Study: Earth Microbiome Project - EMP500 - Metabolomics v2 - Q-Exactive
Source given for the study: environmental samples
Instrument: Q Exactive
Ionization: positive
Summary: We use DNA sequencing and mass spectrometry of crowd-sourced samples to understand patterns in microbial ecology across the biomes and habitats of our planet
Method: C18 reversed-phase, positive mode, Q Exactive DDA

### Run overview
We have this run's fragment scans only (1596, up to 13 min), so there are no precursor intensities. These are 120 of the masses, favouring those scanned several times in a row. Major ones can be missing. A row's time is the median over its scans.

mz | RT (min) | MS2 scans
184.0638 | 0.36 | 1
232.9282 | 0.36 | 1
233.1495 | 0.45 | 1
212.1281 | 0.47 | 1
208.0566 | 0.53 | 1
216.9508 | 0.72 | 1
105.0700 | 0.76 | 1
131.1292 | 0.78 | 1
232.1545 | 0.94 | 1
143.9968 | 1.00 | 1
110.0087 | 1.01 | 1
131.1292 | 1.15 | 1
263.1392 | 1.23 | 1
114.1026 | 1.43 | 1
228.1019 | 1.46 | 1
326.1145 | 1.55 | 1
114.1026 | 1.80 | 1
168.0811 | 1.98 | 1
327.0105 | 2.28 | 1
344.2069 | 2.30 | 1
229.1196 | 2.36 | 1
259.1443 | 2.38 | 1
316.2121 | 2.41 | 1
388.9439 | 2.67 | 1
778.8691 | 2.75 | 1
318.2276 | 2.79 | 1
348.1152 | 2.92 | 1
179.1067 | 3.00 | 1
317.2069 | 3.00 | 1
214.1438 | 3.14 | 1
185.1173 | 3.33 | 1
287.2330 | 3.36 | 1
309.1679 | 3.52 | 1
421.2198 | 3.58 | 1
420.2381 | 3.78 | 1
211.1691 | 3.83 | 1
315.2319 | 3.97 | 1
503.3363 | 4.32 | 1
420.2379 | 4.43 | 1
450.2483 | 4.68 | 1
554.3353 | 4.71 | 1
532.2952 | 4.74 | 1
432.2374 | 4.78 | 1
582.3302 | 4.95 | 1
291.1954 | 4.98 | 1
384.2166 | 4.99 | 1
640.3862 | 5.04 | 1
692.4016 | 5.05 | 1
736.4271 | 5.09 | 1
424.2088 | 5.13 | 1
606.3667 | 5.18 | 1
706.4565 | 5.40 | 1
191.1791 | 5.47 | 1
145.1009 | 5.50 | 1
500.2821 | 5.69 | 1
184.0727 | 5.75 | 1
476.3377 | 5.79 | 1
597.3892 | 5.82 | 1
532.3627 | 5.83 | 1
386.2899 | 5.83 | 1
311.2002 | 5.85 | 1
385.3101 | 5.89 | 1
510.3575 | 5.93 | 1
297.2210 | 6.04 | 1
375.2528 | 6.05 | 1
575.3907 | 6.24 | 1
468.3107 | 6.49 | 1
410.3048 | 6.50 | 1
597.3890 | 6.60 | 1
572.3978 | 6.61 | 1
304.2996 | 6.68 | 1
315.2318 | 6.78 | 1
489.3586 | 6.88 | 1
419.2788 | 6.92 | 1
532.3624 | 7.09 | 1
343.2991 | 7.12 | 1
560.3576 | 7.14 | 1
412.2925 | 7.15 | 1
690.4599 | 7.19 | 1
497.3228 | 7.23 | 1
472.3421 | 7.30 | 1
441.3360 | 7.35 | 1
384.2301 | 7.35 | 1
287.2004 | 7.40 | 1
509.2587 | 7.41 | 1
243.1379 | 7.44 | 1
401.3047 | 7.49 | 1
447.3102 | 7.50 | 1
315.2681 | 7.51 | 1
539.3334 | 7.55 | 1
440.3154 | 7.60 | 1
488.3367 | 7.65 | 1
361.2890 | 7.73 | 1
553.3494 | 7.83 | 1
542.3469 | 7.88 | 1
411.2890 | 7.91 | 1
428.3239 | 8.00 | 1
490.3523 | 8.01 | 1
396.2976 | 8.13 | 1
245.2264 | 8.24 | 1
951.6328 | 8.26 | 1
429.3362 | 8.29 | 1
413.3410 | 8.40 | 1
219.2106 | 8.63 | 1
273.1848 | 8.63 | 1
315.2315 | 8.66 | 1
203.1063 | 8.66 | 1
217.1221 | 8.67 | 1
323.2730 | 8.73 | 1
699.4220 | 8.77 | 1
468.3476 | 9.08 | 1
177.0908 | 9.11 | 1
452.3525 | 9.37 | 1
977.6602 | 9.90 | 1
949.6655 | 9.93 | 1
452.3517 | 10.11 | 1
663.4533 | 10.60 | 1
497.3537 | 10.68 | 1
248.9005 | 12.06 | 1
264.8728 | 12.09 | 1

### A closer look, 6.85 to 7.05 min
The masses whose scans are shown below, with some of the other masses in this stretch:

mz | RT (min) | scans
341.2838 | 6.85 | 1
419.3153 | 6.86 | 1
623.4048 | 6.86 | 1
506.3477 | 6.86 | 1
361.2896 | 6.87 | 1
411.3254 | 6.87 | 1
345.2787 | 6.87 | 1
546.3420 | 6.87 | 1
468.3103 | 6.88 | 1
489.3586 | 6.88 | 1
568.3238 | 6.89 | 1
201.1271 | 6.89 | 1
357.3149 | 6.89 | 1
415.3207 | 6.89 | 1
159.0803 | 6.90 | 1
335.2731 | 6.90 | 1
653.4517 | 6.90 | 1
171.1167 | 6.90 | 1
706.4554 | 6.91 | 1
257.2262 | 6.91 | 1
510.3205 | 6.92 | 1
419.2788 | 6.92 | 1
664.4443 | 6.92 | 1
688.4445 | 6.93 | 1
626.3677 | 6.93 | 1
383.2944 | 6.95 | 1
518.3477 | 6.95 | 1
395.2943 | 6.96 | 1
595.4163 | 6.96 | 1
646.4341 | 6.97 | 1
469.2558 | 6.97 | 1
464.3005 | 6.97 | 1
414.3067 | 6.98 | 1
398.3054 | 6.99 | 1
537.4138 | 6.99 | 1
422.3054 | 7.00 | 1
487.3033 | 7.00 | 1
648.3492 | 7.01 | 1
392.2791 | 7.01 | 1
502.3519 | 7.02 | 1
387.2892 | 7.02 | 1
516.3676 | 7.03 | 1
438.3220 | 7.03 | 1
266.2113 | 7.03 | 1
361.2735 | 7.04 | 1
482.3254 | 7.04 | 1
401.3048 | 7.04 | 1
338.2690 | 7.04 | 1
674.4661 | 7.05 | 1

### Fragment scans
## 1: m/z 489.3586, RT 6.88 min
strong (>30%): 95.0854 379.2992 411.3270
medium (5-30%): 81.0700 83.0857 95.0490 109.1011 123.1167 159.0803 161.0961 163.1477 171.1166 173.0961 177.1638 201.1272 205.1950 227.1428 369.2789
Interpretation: Likely formula C30H48O5 ([M+H]+, ion C30H49O5+). Estimated probability 0.70.
Assigned peaks:
- 81.0700 = C6H9+
- 83.0857 = C6H11+
- 95.0490 = C6H7O+
- 95.0854 = C7H11+
- 109.1011 = C8H13+
- 159.0803 = C11H11O+
- 161.0961 = C11H13O+
- 163.1477 = C12H19+
- 171.1166 = C13H15+
- 173.0961 = C12H13O+
- 177.1638 = C13H21+
- 201.1272 = C14H17O+
- 205.1950 = C15H25+
- 227.1428 = C16H19O+
- 369.2789 = C25H37O2+
- 379.2992 = C27H39O+
- 411.3270 = C28H43O2+ loss of C2H6O3

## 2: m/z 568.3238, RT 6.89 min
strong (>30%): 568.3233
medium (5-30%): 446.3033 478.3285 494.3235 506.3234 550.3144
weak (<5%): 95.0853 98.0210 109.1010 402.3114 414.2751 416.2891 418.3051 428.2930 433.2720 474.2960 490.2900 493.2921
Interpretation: Likely formula C31H47NO7 ([M+Na]+, ion C31H47NNaO7+). Estimated probability 0.90.
Assigned peaks:
- 95.0853 = C7H11+
- 98.0210 = C2H5NNaO2+
- 109.1010 = C8H13+
- 402.3114 = C27H41NNa+
- 414.2751 = C27H37NNaO+
- 446.3033 = C28H41NNaO2+
- 474.2960 = C29H41NNaO3+ loss of C2H6O4
- 478.3285 = C29H45NNaO3+ loss of C2H2O4
- 490.2900 = C26H43NaO7+•
- 493.2921 = C29H42NaO5+ loss of C2H5NO2
- 494.3235 = C29H45NNaO4+ loss of C2H2O3
- 506.3234 = C30H45NNaO4+ loss of CH2O3
- 550.3144 = C31H45NNaO6+ loss of H2O
- 568.3233 = C31H47NNaO7+ (precursor)

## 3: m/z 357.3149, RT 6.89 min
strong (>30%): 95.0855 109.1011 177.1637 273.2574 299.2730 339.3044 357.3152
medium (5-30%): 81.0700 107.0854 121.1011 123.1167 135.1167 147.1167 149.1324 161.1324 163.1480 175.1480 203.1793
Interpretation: The ion is C25H41O+. Estimated probability 0.99.
Assigned peaks:
- 81.0700 = C6H9+
- 95.0855 = C7H11+
- 107.0854 = C8H11+
- 109.1011 = C8H13+
- 147.1167 = C11H15+
- 149.1324 = C11H17+
- 161.1324 = C12H17+
- 163.1480 = C12H19+
- 175.1480 = C13H19+
- 177.1637 = C13H21+
- 203.1793 = C15H23+
- 273.2574 = C20H33+ loss of C5H8O
- 299.2730 = C22H35+ loss of C3H6O
- 339.3044 = C25H39+ loss of H2O
- 357.3152 = C25H41O+ (precursor)

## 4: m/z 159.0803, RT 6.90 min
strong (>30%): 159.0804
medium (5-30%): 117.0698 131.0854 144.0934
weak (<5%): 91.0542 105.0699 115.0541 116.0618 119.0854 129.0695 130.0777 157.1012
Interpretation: The ion is C11H11O+. Estimated probability 0.99.
Assigned peaks:
- 91.0542 = C7H7+ loss of C4H4O
- 105.0699 = C8H9+ loss of C3H2O
- 115.0541 = C9H7+ loss of C2H4O
- 117.0698 = C9H9+ loss of C2H2O
- 129.0695 = C10H9+ loss of CH2O
- 130.0777 = C10H10+•
- 131.0854 = C10H11+ loss of CO
- 159.0804 = C11H11O+ (precursor)

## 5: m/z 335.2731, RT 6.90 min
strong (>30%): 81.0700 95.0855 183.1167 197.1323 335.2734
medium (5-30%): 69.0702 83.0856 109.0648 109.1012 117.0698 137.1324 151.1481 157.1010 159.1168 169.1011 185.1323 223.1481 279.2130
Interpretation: Tentative composition C25H35+. Estimated probability 0.56.
Assigned peaks:
- 69.0702 = C5H9+
- 81.0700 = C6H9+
- 83.0856 = C6H11+
- 95.0855 = C7H11+
- 109.1012 = C8H13+
- 117.0698 = C9H9+
- 137.1324 = C10H17+
- 151.1481 = C11H19+
- 157.1010 = C12H13+
- 159.1168 = C12H15+
- 169.1011 = C13H13+
- 183.1167 = C14H15+
- 185.1323 = C14H17+
- 197.1323 = C15H17+
- 223.1481 = C17H19+
- 335.2734 = C25H35+ (precursor)

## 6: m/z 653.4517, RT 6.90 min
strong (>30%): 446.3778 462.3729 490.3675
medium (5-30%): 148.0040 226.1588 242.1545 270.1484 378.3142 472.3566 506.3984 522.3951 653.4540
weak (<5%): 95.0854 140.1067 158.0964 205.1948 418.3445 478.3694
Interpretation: Ranked ion formulas (unconfirmed): C39H61N2O6+ 0.34.

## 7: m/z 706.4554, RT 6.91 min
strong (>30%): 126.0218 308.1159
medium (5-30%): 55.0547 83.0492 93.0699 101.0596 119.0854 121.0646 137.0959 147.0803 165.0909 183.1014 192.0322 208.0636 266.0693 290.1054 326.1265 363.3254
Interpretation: Ranked ion formulas (unconfirmed): C36H68NO10S+ 0.68. Under C36H68NO10S+: fragments: 363.3254 C24H43O2+, 326.1265 C12H24NO7S+, 308.1159 C12H22NO6S+, 290.1054 C12H20NO5S+, 266.0693 C9H16NO6S+, 208.0636 C7H14NO4S+, 192.0322 C6H10NO4S+, 183.1014 C10H15O3+, 165.0909 C10H13O2+, 147.0803 C10H11O+, 137.0959 C9H13O+, 121.0646 C8H9O+, 119.0854 C9H11+, 101.0596 C5H9O2+, 93.0699 C7H9+, 83.0492 C5H7O+, 55.0547 C4H7+.

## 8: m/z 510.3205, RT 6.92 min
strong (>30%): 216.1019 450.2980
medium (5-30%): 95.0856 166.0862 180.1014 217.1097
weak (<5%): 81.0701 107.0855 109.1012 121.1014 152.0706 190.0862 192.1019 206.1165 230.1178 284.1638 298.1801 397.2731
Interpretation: Likely formula C24H48NO8P ([M+H]+, ion C24H49NO8P+). This scan alone may not settle the call. Estimated probability 0.75.
Assigned peaks:
- 95.0856 = C7H11+
- 109.1012 = C8H13+
- 152.0706 = C8H10NO2+
- 166.0862 = C9H12NO2+
- 180.1014 = C10H14NO2+
- 192.1019 = C11H14NO2+
- 216.1019 = C13H14NO2+
- 217.1097 = C13H15NO2+•
- 230.1178 = C14H16NO2+
- 450.2980 = C22H45NO6P+ loss of C2H4O2
Structure candidates for C24H48NO8P [M+H]+, most likely first:
- CCCCCCCCC=CCCCCCCCCNC(COP(=O)(O)OCC(O)CO)C(=O)O (0.38)
- something else (0.62)

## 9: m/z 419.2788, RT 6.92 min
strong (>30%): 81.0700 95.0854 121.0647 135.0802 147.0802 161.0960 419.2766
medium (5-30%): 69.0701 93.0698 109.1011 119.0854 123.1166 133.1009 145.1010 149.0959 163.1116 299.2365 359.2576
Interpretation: Level 3: related to the [M+H-H2O]+ ion of 5-[5-(acetyloxymethyl)-1,2,4a-trimethyl-7-oxo-3,4,8,8a-tetrahydro-2H-naphthalen-1-yl]-3-methylpentanoic acid, CC(=O)OCC1=CC(=O)CC2C1(C)CCC(C)C2(C)CCC(C)CC(=O)O, with +C3H6O (+58.0419 Da). That gives C25H39O5+. Treat the relationship as a lead only.
Assigned peaks:
- 69.0701 = C5H9+
- 81.0700 = C6H9+
- 93.0698 = C7H9+
- 95.0854 = C7H11+
- 109.1011 = C8H13+
- 119.0854 = C9H11+
- 121.0647 = C8H9O+
- 135.0802 = C9H11O+
- 145.1010 = C11H13+
- 147.0802 = C10H11O+
- 149.0959 = C10H13O+
- 161.0960 = C11H13O+
- 163.1116 = C11H15O+
- 299.2365 = C21H31O+
- 359.2576 = C23H35O3+ loss of C2H4O2
- 419.2766 = C25H39O5+ (precursor)

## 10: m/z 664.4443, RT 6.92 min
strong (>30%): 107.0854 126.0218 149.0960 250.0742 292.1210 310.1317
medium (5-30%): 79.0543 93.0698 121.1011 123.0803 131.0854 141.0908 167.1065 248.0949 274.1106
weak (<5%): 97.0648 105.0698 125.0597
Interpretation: Low-mass fragments fit 149.0960 C10H13O+, 141.0908 C8H13O2+, 131.0854 C10H11+, 123.0803 C8H11O+, 107.0854 C8H11+, 93.0698 C7H9+, 79.0543 C6H7+.

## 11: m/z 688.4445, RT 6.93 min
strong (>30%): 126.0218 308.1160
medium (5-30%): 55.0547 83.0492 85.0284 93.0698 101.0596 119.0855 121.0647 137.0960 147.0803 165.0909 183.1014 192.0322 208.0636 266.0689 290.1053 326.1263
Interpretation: Ranked ion formulas (unconfirmed): C36H66NO9S+ 0.67. Under C36H66NO9S+: assigned ions: 326.1263 C12H24NO7S+, 308.1160 C12H22NO6S+, 290.1053 C12H20NO5S+, 266.0689 C9H16NO6S+, 208.0636 C7H14NO4S+, 192.0322 C6H10NO4S+, 183.1014 C10H15O3+, 165.0909 C10H13O2+, 147.0803 C10H11O+, 137.0960 C9H13O+, 121.0647 C8H9O+, 119.0855 C9H11+, 101.0596 C5H9O2+, 93.0698 C7H9+, 85.0284 C4H5O2+, 83.0492 C5H7O+, 55.0547 C4H7+.

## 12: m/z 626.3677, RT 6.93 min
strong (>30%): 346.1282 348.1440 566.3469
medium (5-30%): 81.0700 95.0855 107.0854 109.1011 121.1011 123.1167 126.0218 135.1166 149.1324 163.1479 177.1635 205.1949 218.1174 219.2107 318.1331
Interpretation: Ranked ion formulas (unconfirmed): C36H52NO8+ 0.63. Under C36H52NO8+: assigned product ions: 566.3469 C34H48NO6+, 348.1440 C18H22NO6+, 346.1282 C18H20NO6+, 318.1331 C17H20NO5+, 219.2107 C16H27+, 218.1174 C13H16NO2+, 205.1949 C15H25+, 177.1635 C13H21+, 163.1479 C12H19+, 149.1324 C11H17+, 109.1011 C8H13+, 107.0854 C8H11+, 95.0855 C7H11+, 81.0700 C6H9+. Mass differences fit C2H4O2 to 566.3469.

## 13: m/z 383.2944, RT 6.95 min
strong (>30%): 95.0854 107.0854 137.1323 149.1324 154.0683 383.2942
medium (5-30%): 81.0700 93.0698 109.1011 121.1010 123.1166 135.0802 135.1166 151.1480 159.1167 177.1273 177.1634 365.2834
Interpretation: The ion is C26H39O2+. Estimated probability 1.00.
Assigned peaks:
- 81.0700 = C6H9+
- 93.0698 = C7H9+
- 95.0854 = C7H11+
- 107.0854 = C8H11+
- 109.1011 = C8H13+
- 135.0802 = C9H11O+
- 137.1323 = C10H17+
- 149.1324 = C11H17+
- 151.1480 = C11H19+
- 159.1167 = C12H15+
- 177.1273 = C12H17O+
- 177.1634 = C13H21+
- 365.2834 = C26H37O+ loss of H2O
- 383.2942 = C26H39O2+ (precursor)

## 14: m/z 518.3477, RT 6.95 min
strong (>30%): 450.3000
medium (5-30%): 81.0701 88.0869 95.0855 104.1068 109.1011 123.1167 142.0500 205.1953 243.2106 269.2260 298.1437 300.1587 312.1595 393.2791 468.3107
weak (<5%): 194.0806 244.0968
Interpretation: Likely formula C30H47NO6 ([M+H]+, ion C30H48NO6+). Estimated probability 0.93.
Assigned peaks:
- 81.0701 = C6H9+
- 95.0855 = C7H11+
- 104.1068 = C5H14NO+
- 109.1011 = C8H13+
- 142.0500 = C6H8NO3+
- 194.0806 = C10H12NO3+
- 205.1953 = C15H25+
- 243.2106 = C18H27+
- 244.0968 = C14H14NO3+
- 269.2260 = C20H29+
- 300.1587 = C18H22NO3+
- 393.2791 = C27H37O2+
- 450.3000 = C29H40NO3+
- 468.3107 = C29H42NO4+

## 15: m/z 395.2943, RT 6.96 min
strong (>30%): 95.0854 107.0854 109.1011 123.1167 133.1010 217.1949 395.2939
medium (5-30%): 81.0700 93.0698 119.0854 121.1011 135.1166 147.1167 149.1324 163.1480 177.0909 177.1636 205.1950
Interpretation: The ion is C27H39O2+. Estimated probability 1.00.
Assigned peaks:
- 81.0700 = C6H9+
- 93.0698 = C7H9+
- 95.0854 = C7H11+
- 107.0854 = C8H11+
- 109.1011 = C8H13+
- 119.0854 = C9H11+
- 147.1167 = C11H15+
- 149.1324 = C11H17+
- 163.1480 = C12H19+
- 177.0909 = C11H13O2+
- 177.1636 = C13H21+
- 205.1950 = C15H25+
- 217.1949 = C16H25+
- 395.2939 = C27H39O2+ (precursor)

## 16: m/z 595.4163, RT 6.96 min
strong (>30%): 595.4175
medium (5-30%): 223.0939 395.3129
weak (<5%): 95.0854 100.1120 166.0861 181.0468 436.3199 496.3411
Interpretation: Likely formula C32H60O8 ([M+Na]+, ion C32H60NaO8+). Estimated probability 0.72.
Assigned peaks:
- 181.0468 = C7H10NaO4+
- 223.0939 = C10H16NaO4+
- 395.3129 = C22H44NaO4+
- 595.4175 = C32H60NaO8+ (precursor)

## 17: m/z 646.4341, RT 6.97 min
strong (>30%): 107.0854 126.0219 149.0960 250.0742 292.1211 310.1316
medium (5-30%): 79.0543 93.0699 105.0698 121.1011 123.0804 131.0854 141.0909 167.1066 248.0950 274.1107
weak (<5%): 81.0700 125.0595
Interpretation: Ranked ion formulas (unconfirmed): C34H64NO8S+ 0.14. Low-mass fragments fit 149.0960 C10H13O+, 141.0909 C8H13O2+, 131.0854 C10H11+, 123.0804 C8H11O+, 107.0854 C8H11+, 105.0698 C8H9+, 93.0699 C7H9+, 79.0543 C6H7+.

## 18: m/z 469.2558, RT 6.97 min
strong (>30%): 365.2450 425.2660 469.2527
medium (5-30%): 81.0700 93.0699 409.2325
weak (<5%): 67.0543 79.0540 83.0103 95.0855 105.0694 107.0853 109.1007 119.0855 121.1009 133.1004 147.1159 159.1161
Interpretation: Ranked ion formulas (unconfirmed): C26H38NaO6+ 0.11. Mass differences fit CO2 to 425.2660. Low-mass fragments fit 107.0853 C8H11+, 95.0855 C7H11+, 93.0699 C7H9+, 81.0700 C6H9+.

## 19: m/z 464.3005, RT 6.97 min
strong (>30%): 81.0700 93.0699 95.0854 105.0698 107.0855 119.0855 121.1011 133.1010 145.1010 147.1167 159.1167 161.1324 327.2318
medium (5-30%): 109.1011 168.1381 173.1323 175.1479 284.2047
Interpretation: The ion is C26H42NO6+. Estimated probability 0.99.
Assigned peaks:
- 81.0700 = C6H9+
- 93.0699 = C7H9+
- 95.0854 = C7H11+
- 105.0698 = C8H9+
- 107.0855 = C8H11+
- 109.1011 = C8H13+
- 119.0855 = C9H11+
- 145.1010 = C11H13+
- 147.1167 = C11H15+
- 159.1167 = C12H15+
- 161.1324 = C12H17+
- 168.1381 = C10H18NO+
- 173.1323 = C13H17+
- 175.1479 = C13H19+
- 327.2318 = C22H31O2+

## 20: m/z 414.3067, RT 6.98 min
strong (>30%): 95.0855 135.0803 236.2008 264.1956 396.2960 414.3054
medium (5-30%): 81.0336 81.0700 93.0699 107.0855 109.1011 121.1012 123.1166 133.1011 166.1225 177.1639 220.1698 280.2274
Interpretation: Mass differences fit H2O to 396.2960. Low-mass fragments fit 166.1225 C10H16NO+, 135.0803 C9H11O+, 109.1011 C8H13+, 107.0855 C8H11+, 95.0855 C7H11+, 93.0699 C7H9+, 81.0700 C6H9+, 81.0336 C5H5O+.

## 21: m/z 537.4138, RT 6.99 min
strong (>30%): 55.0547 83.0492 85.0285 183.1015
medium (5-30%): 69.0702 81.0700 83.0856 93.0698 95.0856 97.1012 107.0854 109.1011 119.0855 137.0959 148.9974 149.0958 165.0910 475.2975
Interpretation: Ranked ion formulas (unconfirmed): C32H57O6+ 0.81. Top candidate: [M+H]+ of C32H56O6. Under C32H57O6+: assigned ions: 183.1015 C10H15O3+, 165.0910 C10H13O2+, 149.0958 C10H13O+, 137.0959 C9H13O+, 119.0855 C9H11+, 109.1011 C8H13+, 107.0854 C8H11+, 97.1012 C7H13+, 95.0856 C7H11+, 93.0698 C7H9+, 85.0285 C4H5O2+, 83.0856 C6H11+, 83.0492 C5H7O+, 81.0700 C6H9+, 69.0702 C5H9+, 55.0547 C4H7+.

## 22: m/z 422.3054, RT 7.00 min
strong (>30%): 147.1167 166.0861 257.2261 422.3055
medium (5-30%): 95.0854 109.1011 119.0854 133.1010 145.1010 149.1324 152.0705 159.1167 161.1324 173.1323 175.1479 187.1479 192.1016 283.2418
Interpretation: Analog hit: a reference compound | CC(C=CC1=C(C)CCCC1(C)C)=CC=CC(C)=CCNC(Cc1ccccc1)C(=O)O | [M+H]+ | delta -12.0000 | -C. Ion C28H40NO2+, neutral C28H39NO2. The scaffold is a hypothesis.
Assigned peaks:
- 95.0854 = C7H11+
- 109.1011 = C8H13+
- 119.0854 = C9H11+
- 145.1010 = C11H13+
- 147.1167 = C11H15+
- 149.1324 = C11H17+
- 159.1167 = C12H15+
- 161.1324 = C12H17+
- 166.0861 = C9H12NO2+
- 173.1323 = C13H17+
- 175.1479 = C13H19+
- 187.1479 = C14H19+
- 257.2261 = C19H29+
- 422.3055 = C28H40NO2+ (precursor)

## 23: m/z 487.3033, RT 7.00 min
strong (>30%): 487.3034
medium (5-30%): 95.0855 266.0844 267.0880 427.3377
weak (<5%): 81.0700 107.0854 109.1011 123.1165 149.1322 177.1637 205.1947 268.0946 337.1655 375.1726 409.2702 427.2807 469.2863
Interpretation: Tentative composition C27H44NaO6+. Estimated probability 0.68.
Assigned peaks:
- 81.0700 = C6H9+
- 95.0855 = C7H11+
- 107.0854 = C8H11+
- 109.1011 = C8H13+
- 149.1322 = C11H17+
- 177.1637 = C13H21+
- 205.1947 = C15H25+
- 268.0946 = C13H16O6+•
- 337.1655 = C18H25O6+
- 409.2702 = C25H38NaO3+ loss of C2H6O3
- 427.2807 = C25H40NaO4+ loss of C2H4O2
- 487.3034 = C27H44NaO6+ (precursor)
Structure candidates for C27H44O6 [M+Na]+, most likely first:
- Ecdysone, CC(C(O)CCC(C)(C)O)C1CCC2(O)C3=CC(=O)C4CC(O)C(O)CC4(C)C3CCC12C (0.26)
- Ponasterone A, CC(C)CCC(O)C(C)(O)C1CCC2(O)C3=CC(=O)C4CC(O)C(O)CC4(C)C3CCC12C (0.03)
- something else (0.71)

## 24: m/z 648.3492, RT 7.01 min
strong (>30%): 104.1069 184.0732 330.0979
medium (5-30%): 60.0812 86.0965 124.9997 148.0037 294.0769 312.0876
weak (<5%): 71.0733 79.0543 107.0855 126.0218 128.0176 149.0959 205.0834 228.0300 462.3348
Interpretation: Low-mass fragments fit 104.1069 C5H14NO+, 86.0965 C5H12N+, 60.0812 C3H10N+.

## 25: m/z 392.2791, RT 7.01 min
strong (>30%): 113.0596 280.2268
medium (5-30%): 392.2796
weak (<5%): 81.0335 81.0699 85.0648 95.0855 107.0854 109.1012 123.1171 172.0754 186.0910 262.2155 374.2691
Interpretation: The ion is C23H38NO4+. Estimated probability 0.97.
Assigned peaks:
- 113.0596 = C6H9O2+
- 280.2268 = C17H30NO2+
- 392.2796 = C23H38NO4+ (precursor)

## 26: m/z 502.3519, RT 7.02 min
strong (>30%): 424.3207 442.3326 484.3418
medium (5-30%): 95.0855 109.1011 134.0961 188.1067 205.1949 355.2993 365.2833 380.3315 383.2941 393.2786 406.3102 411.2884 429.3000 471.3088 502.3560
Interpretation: The ion is C30H48NO5+. Estimated probability 1.00.
Assigned peaks:
- 95.0855 = C7H11+
- 109.1011 = C8H13+
- 134.0961 = C9H12N+
- 188.1067 = C12H14NO+
- 205.1949 = C15H25+
- 355.2993 = C25H39O+
- 365.2833 = C26H37O+
- 380.3315 = C27H42N+
- 383.2941 = C26H39O2+
- 393.2786 = C27H37O2+
- 406.3102 = C28H40NO+
- 411.2884 = C27H39O3+ loss of C3H9NO2
- 424.3207 = C28H42NO2+ loss of C2H6O3
- 429.3000 = C27H41O4+ loss of C3H7NO
- 442.3326 = C28H44NO3+ loss of C2H4O2
- 471.3088 = C29H43O5+ loss of CH5N
- 484.3418 = C30H46NO4+ loss of H2O
- 502.3560 = C30H48NO5+ (precursor)

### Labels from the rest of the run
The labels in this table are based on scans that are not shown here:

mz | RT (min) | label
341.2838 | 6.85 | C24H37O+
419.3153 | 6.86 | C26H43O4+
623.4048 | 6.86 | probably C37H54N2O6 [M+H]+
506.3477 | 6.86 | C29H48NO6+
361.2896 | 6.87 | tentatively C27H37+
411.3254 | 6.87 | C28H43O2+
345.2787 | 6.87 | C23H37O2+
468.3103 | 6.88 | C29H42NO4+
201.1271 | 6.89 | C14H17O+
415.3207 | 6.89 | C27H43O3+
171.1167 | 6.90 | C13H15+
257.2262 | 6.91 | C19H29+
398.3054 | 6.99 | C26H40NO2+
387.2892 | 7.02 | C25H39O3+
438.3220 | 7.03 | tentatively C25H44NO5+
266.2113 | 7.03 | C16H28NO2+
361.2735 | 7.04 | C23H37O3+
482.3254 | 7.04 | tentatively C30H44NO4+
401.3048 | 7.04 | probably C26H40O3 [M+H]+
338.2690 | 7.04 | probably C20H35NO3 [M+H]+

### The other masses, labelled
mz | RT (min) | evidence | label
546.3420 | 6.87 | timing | probably [M+H]+ of the molecule that gives 568.3238 (C31H47NO7)
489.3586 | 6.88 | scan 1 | probably C30H48O5 [M+H]+
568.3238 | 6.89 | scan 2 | probably C31H47NO7 [M+Na]+
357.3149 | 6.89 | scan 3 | C25H41O+
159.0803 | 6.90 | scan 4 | C11H11O+
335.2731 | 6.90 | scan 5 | tentatively C25H35+
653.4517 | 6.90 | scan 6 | unassigned
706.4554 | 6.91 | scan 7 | unassigned
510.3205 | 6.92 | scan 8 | probably C24H48NO8P [M+H]+
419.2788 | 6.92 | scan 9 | C25H39O5+
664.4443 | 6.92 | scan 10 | unassigned
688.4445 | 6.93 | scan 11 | unassigned
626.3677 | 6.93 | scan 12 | unassigned
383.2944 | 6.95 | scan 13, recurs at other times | C26H39O2+ (perhaps background, or a peak's tail)
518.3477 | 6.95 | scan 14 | probably C30H47NO6 [M+H]+
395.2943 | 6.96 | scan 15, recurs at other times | C27H39O2+ (perhaps background, or a peak's tail)
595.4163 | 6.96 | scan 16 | probably C32H60O8 [M+Na]+
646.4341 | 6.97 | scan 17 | unassigned
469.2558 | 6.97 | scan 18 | unassigned
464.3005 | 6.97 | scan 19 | C26H42NO6+
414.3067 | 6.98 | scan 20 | unassigned
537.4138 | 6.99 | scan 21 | unassigned
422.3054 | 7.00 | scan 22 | probably C28H39NO2 [M+H]+
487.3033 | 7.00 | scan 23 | tentatively C27H44NaO6+
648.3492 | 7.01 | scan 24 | unassigned
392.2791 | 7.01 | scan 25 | C23H38NO4+
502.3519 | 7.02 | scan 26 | C30H48NO5+
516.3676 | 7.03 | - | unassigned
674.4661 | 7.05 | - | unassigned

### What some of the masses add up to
- At 6.89 min, 2 masses probably come from one molecule, C31H47NO7: 568.3238 [M+Na]+ and 546.3420 [M+H]+.